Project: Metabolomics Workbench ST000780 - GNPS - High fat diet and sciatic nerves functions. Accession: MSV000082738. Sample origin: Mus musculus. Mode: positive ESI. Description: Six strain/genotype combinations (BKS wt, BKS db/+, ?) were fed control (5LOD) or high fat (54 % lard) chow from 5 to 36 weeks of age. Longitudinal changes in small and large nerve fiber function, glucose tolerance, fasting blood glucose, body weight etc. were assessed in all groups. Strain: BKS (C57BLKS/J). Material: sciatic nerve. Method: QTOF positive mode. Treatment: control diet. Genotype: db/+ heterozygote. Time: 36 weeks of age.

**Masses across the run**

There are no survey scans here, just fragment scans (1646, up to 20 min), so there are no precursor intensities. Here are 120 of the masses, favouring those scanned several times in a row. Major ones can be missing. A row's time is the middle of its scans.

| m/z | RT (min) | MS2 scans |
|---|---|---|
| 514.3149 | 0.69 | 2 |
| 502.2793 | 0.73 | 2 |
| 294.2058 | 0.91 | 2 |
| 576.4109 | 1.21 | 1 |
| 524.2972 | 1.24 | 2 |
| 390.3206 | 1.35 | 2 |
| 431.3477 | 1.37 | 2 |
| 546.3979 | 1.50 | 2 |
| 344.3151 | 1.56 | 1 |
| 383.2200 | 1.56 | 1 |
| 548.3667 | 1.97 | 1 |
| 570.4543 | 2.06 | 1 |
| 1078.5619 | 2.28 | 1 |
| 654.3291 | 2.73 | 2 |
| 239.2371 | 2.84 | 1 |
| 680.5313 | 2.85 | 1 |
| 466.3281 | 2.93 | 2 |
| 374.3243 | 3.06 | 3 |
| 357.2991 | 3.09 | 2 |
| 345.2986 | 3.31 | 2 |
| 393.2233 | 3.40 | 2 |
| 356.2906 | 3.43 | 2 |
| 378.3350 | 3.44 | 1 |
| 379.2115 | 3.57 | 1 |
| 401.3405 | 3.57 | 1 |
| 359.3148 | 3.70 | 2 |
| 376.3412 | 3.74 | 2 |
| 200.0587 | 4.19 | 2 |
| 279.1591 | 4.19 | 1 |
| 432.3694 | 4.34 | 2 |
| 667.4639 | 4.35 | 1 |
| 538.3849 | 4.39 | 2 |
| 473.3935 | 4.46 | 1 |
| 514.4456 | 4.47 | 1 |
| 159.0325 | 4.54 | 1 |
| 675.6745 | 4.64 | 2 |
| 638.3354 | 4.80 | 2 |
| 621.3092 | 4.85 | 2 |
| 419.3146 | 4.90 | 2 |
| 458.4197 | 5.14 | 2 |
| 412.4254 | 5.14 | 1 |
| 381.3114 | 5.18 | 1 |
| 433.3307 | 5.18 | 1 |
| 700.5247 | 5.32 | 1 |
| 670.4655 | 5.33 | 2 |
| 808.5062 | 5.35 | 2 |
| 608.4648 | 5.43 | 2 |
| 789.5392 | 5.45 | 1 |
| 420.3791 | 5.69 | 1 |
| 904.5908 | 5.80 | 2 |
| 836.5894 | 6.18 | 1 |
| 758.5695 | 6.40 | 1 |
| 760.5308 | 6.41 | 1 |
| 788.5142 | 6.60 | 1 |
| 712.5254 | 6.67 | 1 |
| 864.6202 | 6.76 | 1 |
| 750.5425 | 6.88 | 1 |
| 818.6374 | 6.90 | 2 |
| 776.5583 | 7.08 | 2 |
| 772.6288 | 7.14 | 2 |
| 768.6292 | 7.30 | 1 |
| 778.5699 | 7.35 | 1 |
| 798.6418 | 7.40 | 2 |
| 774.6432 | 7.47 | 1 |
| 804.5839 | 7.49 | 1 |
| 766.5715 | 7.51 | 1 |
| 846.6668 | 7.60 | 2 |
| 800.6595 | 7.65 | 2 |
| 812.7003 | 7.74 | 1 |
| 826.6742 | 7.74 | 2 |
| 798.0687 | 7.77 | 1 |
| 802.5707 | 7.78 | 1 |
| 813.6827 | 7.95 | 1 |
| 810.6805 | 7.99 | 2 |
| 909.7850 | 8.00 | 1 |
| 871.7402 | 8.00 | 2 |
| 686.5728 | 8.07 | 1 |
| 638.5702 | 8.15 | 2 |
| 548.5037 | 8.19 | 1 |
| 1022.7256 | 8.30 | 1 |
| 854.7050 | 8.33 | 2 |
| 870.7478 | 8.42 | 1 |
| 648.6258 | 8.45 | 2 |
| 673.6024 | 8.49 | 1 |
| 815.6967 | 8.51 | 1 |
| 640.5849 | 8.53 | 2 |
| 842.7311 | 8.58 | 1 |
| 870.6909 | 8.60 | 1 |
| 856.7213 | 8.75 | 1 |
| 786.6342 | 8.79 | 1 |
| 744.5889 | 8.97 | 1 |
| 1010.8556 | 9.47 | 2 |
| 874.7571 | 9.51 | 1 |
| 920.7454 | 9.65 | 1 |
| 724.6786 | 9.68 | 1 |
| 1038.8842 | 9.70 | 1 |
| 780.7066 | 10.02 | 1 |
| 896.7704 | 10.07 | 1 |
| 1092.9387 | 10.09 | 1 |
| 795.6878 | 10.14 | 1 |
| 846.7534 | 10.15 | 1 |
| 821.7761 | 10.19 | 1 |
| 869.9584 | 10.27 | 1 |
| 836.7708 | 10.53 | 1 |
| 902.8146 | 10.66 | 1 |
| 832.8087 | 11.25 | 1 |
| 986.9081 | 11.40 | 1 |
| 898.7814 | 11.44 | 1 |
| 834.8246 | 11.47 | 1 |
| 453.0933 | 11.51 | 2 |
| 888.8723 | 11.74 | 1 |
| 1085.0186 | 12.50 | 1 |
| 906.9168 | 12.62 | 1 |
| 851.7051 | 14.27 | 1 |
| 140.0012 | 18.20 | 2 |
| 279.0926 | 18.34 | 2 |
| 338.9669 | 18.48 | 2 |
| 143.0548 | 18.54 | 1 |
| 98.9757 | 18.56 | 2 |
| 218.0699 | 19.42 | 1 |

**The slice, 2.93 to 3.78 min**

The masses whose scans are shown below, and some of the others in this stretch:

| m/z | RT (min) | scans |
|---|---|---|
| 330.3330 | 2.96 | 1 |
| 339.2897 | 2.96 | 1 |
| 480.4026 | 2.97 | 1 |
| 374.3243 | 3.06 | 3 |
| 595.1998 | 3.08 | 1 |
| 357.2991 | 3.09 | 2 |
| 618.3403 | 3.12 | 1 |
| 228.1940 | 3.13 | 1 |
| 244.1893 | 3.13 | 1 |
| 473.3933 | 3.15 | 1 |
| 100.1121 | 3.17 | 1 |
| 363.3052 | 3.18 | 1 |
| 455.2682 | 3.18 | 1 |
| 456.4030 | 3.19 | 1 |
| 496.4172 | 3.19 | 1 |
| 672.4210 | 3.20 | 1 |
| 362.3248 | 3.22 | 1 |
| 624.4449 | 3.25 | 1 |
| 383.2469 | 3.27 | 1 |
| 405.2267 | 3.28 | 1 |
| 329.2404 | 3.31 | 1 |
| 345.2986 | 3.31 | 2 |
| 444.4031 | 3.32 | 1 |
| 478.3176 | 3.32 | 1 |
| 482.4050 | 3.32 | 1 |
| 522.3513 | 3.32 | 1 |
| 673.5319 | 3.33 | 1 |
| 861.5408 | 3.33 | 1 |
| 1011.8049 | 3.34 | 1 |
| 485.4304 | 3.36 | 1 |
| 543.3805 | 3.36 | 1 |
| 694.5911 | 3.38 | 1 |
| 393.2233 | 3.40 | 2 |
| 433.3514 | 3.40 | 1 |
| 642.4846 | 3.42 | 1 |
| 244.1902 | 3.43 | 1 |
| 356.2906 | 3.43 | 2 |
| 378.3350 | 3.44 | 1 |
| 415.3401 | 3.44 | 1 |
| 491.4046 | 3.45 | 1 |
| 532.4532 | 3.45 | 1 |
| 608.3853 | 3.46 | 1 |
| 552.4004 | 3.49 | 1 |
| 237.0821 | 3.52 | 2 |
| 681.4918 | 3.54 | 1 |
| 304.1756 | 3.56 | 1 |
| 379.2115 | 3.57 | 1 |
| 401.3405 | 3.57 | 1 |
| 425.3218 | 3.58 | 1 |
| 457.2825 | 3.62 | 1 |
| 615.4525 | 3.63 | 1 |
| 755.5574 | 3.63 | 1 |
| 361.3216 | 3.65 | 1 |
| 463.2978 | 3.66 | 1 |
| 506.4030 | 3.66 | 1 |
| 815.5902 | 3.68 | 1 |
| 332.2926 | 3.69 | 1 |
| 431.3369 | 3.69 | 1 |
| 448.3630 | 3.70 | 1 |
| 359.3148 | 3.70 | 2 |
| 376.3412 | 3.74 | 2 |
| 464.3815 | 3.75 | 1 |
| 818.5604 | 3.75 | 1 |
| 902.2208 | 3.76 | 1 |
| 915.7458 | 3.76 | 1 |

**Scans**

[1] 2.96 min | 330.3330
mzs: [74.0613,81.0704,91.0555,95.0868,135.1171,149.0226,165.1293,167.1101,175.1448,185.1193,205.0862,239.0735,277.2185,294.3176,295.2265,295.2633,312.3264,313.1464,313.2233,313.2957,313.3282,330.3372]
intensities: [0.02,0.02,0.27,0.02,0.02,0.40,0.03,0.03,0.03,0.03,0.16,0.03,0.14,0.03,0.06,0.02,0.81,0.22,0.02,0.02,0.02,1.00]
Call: Best ion formula, uncertain: C20H44NO2+.

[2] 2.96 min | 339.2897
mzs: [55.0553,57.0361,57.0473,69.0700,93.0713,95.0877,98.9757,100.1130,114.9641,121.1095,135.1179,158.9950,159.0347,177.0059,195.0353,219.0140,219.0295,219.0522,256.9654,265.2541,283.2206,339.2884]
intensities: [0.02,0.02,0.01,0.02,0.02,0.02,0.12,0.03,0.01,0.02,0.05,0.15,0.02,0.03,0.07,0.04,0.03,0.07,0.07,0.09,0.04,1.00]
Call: Low-mass fragments fit 135.1179 C10H15+, 100.1130 C6H14N+, 69.0700 C5H9+, 55.0553 C4H7+.

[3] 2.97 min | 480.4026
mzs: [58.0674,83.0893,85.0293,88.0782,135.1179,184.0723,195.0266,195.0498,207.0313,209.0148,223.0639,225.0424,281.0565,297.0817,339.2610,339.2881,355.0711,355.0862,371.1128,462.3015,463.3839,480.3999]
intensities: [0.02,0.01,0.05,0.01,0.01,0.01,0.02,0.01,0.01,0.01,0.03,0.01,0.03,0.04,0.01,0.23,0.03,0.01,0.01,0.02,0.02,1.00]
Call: Formula candidates: C29H54NO4+ 0.39. Low-mass fragments fit 135.1179 C10H15+, 85.0293 C4H5O2+.

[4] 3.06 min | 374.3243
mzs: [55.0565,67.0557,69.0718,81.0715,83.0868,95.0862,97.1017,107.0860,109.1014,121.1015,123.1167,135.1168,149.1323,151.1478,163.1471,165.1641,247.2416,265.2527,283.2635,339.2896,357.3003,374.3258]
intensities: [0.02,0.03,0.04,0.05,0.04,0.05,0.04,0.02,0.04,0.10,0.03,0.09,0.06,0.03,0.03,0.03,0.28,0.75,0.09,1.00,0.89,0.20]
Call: Lipid MG 18:1 (C21H40O4, [M+NH4]+); chains and positions are not fixed. Confidence 0.91.
Peak formulas, by exact mass:
  95.0862 C7H11+
  121.1015 C9H13+
  135.1168 C10H15+
  149.1323 C11H17+
  247.2416 C18H31+
  265.2527 C18H33O+
  283.2635 C18H35O2+ loss of C3H9NO2
  339.2896 C21H39O3+ loss of H2O + NH3
  357.3003 C21H41O4+ loss of NH3
  374.3258 C21H44NO4+ precursor

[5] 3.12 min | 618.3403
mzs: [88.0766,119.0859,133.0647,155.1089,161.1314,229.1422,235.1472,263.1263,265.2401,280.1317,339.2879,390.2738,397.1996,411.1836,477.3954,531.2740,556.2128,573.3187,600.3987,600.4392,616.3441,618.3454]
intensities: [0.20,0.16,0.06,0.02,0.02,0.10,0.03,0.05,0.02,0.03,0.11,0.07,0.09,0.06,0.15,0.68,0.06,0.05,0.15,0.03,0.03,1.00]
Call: Low-mass fragments fit 119.0859 C9H11+, 88.0766 C4H10NO+.

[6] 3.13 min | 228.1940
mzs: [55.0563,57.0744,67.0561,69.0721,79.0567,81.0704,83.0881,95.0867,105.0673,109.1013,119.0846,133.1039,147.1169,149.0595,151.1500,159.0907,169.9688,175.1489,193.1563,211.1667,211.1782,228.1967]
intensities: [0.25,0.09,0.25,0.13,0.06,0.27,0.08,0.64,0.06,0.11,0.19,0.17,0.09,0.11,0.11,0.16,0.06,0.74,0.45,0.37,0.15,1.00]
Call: Ion formula C13H26NO2+; adduct and structure open. This scan alone may not settle the call.

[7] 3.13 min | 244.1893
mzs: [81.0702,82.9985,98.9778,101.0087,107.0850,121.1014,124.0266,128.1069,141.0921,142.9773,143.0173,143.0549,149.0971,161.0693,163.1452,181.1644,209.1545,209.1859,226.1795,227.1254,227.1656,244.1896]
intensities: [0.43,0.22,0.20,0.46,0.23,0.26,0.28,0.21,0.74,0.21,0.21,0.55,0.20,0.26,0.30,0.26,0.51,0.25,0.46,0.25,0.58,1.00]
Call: Best ion formula, uncertain: C13H26NO3+.

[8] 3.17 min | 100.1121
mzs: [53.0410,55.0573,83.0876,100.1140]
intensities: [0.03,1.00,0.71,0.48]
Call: Ion formula C6H14N+; adduct and structure open. This scan alone may not settle the call.

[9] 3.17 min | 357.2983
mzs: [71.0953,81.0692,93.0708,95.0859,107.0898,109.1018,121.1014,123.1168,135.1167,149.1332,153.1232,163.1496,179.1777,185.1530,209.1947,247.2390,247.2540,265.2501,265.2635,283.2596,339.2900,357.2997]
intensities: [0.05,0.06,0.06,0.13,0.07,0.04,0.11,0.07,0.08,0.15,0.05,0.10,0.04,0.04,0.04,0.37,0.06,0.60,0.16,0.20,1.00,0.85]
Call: Appears at about the same time as scan 4, and the two masses fit one molecule, C21H40O4, as [M+NH4]+ there and [M+H]+ here. So this ion is probably C21H41O4+.

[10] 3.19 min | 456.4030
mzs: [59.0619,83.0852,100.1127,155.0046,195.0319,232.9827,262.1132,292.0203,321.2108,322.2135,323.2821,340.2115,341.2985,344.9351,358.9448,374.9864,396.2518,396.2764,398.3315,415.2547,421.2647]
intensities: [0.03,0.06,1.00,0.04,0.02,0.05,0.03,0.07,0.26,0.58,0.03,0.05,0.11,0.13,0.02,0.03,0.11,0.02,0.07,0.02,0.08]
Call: Low-mass fragments fit 100.1127 C6H14N+, 83.0852 C6H11+.

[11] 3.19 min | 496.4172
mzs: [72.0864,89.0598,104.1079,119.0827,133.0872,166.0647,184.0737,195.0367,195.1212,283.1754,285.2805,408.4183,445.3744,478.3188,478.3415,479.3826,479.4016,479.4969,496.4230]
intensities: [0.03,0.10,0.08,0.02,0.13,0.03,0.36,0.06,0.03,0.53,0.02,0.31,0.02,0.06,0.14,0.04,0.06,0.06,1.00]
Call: Low-mass fragments fit 104.1079 C5H14NO+, 89.0598 C4H9O2+. Possible markers: 89.0598 (polyethylene glycol unit).

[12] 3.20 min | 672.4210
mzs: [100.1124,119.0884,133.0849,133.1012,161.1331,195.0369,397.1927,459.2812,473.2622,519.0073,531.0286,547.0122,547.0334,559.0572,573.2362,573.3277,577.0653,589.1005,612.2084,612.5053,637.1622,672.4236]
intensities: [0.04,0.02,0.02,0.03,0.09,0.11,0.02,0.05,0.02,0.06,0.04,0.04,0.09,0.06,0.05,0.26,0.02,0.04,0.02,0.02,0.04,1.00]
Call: Low-mass fragments fit 161.1331 C12H17+, 133.1012 C10H13+, 100.1124 C6H14N+.

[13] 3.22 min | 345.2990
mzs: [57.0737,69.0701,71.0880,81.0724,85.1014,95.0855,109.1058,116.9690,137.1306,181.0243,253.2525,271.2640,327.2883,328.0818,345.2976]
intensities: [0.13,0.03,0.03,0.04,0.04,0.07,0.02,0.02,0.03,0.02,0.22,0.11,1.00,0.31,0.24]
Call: Ion C20H41O4+, likely [M+H]+ of C20H40O4; structure open. Confidence 0.87. Likely class: Glycerolipids. This scan alone may not settle the call.
Peak formulas, by exact mass:
  85.1014 C6H13+
  95.0855 C7H11+
  253.2525 C17H33O+ loss of C3H8O3
  271.2640 C17H35O2+ loss of C3H6O2
  327.2883 C20H39O3+ loss of H2O
  345.2976 C20H41O4+ precursor

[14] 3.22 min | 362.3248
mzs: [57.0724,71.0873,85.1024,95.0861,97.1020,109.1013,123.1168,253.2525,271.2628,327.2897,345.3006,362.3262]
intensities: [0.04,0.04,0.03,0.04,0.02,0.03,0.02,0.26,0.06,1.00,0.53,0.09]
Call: Appears at about the same time as scan 13, and together they fit one molecule, C20H40O4, as [M+H]+ there and [M+NH4]+ here. Likely the lipid MG 17:0 (C20H40O4, [M+NH4]+). Confidence 0.83.
Peak formulas, by exact mass:
  95.0861 C7H11+
  253.2525 C17H33O+
  271.2628 C17H35O2+ loss of C3H9NO2
  327.2897 C20H39O3+ loss of H2O + NH3
  345.3006 C20H41O4+ loss of NH3
  362.3262 C20H44NO4+ precursor

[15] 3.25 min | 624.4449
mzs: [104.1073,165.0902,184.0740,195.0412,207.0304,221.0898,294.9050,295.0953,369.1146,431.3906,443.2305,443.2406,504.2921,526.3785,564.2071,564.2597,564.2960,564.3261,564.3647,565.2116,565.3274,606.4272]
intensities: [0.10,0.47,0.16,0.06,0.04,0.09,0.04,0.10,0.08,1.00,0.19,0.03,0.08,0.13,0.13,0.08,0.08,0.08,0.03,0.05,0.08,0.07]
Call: Ion C35H62NO8+, likely [M+NH4]+ of C35H58O8; structure open. Confidence 0.91. Likely class: Prenol lipids. This scan alone may not settle the call.
Chance of each structure for C35H58O8 [M+NH4]+:
  Cc1c(C)c2c(c(C)c1OC1OC(C(=O)O)C(O)C(O)C1O)CCC(C)(CCCC(C)CCCC(C)CCCC(C)C)O2 (in silico) (20%)
  not listed (80%)
Peak formulas, by exact mass:
  295.0953 C18H15O4+
  431.3906 C29H51O2+ loss of C6H11NO6

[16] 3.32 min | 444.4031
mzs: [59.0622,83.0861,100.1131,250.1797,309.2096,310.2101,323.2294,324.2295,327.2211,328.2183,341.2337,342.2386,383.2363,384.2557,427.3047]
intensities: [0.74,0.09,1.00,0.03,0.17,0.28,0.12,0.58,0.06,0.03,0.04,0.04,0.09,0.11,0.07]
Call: Low-mass fragments fit 100.1131 C6H14N+, 83.0861 C6H11+.

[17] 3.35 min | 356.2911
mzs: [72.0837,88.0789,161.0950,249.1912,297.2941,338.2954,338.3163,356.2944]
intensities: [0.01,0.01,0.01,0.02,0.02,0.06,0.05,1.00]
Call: Ion formula C22H39NNaO+; adduct and structure open. This ion alone may not settle the call.

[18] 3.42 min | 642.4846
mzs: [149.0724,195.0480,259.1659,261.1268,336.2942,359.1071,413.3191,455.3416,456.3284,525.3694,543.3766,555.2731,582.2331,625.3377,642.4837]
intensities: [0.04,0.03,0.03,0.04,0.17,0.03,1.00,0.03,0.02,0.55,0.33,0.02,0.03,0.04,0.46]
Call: Formula candidates: C34H70NNaO6P+ 0.09.

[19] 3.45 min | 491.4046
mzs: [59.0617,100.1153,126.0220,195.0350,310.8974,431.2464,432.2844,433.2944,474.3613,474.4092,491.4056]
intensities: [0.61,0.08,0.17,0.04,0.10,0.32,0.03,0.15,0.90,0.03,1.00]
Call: Ion formula C26H55N2O6+; adduct and structure open. This ion alone may not settle the call.

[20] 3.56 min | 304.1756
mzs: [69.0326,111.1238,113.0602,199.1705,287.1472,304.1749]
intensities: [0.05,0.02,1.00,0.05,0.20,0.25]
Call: [M+NH4]+ of C14H22O6; a weak lead is C=C(C)C(=O)OCCOCCOCCOC(=O)C(=C)C or something close to it. Confidence 0.52. Likely class: Carboxylic acids and derivatives.
Chance of each structure for C14H22O6 [M+NH4]+:
  C=C(C)C(=O)OCCOCCOCCOC(=O)C(=C)C (47%)
  not listed (53%)
Peak formulas, by exact mass:
  69.0326 C4H5O+
  113.0602 C6H9O2+ loss of C8H17NO4
  199.1705 C12H23O2+ loss of C2H3NO4
  304.1749 C14H26NO6+ precursor

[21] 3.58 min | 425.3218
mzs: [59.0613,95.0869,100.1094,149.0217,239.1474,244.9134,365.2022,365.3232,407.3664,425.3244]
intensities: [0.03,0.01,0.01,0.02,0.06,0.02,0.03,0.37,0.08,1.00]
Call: Best ion formula, uncertain: C23H46NaO5+. This ion alone may not settle the call.

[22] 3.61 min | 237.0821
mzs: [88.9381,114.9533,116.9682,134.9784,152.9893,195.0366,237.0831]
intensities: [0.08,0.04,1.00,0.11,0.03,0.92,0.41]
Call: Likely inorganic or metal-containing ion. Confidence 0.93.

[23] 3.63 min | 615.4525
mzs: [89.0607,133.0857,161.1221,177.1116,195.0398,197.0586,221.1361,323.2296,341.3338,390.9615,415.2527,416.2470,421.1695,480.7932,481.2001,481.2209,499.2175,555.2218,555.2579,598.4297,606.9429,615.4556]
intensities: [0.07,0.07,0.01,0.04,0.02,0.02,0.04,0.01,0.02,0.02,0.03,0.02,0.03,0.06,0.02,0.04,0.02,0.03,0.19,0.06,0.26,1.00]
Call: Neutral losses: NH3 to 598.4297. Low-mass fragments fit 89.0607 C4H9O2+. Possible markers: 89.0607 (polyethylene glycol unit).

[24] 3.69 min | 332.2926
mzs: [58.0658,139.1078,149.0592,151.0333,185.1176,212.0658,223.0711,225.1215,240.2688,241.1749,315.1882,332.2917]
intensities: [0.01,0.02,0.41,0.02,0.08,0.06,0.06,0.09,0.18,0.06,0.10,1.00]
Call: Best ion formula, uncertain: C20H39NNaO+. This ion alone may not settle the call.

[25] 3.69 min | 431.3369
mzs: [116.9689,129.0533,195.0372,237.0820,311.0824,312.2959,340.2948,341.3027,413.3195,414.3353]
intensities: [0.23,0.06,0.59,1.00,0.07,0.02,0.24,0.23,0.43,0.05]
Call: Best ion formula, uncertain: C24H47O6+. Some main peaks are unassigned, so the spectrum may be mixed.

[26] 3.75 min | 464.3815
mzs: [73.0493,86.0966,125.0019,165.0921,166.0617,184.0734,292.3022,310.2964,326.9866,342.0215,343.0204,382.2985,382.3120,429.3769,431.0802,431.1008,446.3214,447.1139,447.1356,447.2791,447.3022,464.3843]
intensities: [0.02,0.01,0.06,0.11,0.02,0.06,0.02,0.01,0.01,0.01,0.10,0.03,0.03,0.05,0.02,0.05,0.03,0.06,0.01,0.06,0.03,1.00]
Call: Low-mass fragments fit 165.0921 C10H13O2+, 86.0966 C5H12N+.

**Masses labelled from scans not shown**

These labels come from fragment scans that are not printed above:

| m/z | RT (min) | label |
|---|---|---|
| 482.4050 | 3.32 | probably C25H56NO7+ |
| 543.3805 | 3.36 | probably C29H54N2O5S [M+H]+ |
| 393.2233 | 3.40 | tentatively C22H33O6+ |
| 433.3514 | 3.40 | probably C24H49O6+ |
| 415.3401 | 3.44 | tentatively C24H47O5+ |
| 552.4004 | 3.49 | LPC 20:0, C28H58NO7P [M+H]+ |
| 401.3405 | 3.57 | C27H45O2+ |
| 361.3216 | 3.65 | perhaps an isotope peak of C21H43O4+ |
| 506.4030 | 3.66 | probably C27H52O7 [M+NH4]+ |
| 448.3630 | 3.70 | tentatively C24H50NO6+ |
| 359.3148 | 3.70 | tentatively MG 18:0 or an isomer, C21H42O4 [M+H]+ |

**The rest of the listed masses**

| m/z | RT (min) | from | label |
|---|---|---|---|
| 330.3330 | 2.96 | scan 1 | tentatively C20H44NO2+ |
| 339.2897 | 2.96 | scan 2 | unknown |
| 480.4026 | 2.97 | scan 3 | unknown |
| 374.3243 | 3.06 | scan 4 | MG 18:1, C21H40O4 [M+NH4]+ |
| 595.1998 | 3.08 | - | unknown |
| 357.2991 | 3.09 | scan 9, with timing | probably [M+H]+ of the molecule that gives 374.3243 (MG 18:1) |
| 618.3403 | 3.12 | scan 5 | unknown |
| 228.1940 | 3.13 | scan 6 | probably C13H26NO2+ |
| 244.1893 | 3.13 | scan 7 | tentatively C13H26NO3+ |
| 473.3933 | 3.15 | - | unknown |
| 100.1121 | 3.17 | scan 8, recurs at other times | probably C6H14N+ (perhaps background, or a peak's tail) |
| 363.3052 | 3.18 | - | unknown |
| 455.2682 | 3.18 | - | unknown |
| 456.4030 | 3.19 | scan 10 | unknown |
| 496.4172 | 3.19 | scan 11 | unknown |
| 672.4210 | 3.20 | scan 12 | unknown |
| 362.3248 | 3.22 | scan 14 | likely MG 17:0, C20H40O4 [M+NH4]+ |
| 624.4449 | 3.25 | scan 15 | probably C35H58O8 [M+NH4]+ |
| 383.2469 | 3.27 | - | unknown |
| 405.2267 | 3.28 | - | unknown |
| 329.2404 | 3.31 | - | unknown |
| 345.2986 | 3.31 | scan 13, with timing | probably [M+H]+ of the molecule that gives 362.3248 (likely MG 17:0) |
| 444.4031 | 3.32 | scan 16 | unknown |
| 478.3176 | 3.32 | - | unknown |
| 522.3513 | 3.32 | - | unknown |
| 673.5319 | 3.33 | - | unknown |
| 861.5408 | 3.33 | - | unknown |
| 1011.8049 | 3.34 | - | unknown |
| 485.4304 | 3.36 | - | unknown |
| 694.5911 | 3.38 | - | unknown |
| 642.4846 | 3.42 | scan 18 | unknown |
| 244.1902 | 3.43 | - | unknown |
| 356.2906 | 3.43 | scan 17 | probably C22H39NNaO+ |
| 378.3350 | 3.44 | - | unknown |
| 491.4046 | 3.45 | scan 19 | probably C26H55N2O6+ |
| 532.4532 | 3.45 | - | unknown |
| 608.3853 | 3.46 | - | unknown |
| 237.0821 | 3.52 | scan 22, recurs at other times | probably an inorganic or metal-containing ion (perhaps background, or a peak's tail) |
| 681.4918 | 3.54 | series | probably a PEG-type polymer or detergent, one of a series 44.026 Da apart in neutral mass |
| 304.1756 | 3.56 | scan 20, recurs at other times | tentatively C=C(C)C(=O)OCCOCCOCCOC(=O)C(=C)C or an isomer, C14H22O6 [M+NH4]+, usually a lab contaminant (perhaps background, or a peak's tail) |
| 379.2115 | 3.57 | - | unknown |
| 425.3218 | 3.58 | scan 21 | tentatively C23H46NaO5+ |
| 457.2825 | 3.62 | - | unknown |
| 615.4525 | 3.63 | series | probably a PEG-type polymer or detergent, one of a series 44.026 Da apart in neutral mass |
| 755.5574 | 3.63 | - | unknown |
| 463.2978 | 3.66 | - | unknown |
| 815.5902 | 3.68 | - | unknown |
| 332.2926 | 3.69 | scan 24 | tentatively C20H39NNaO+ |
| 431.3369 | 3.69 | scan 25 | tentatively C24H47O6+ (the spectrum may be mixed) |
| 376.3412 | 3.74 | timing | probably [M+NH4]+ of the molecule that gives 359.3148 (tentatively MG 18:0 or an isomer) |
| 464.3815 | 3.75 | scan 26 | unknown |
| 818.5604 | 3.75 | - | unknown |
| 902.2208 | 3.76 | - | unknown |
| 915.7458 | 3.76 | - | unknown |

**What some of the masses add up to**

- At 3.06 min, 2 masses probably come from one molecule, MG 18:1 (C21H40O4): 374.3243 [M+NH4]+ and 357.2991 [M+H]+.
- At 3.22 min, 2 masses probably come from one molecule, likely MG 17:0 (C20H40O4): 362.3248 [M+NH4]+ and 345.2986 [M+H]+.
- At 3.70 min, 2 masses probably come from one molecule, tentatively MG 18:0 or an isomer (C21H42O4): 359.3148 [M+H]+ and 376.3412 [M+NH4]+.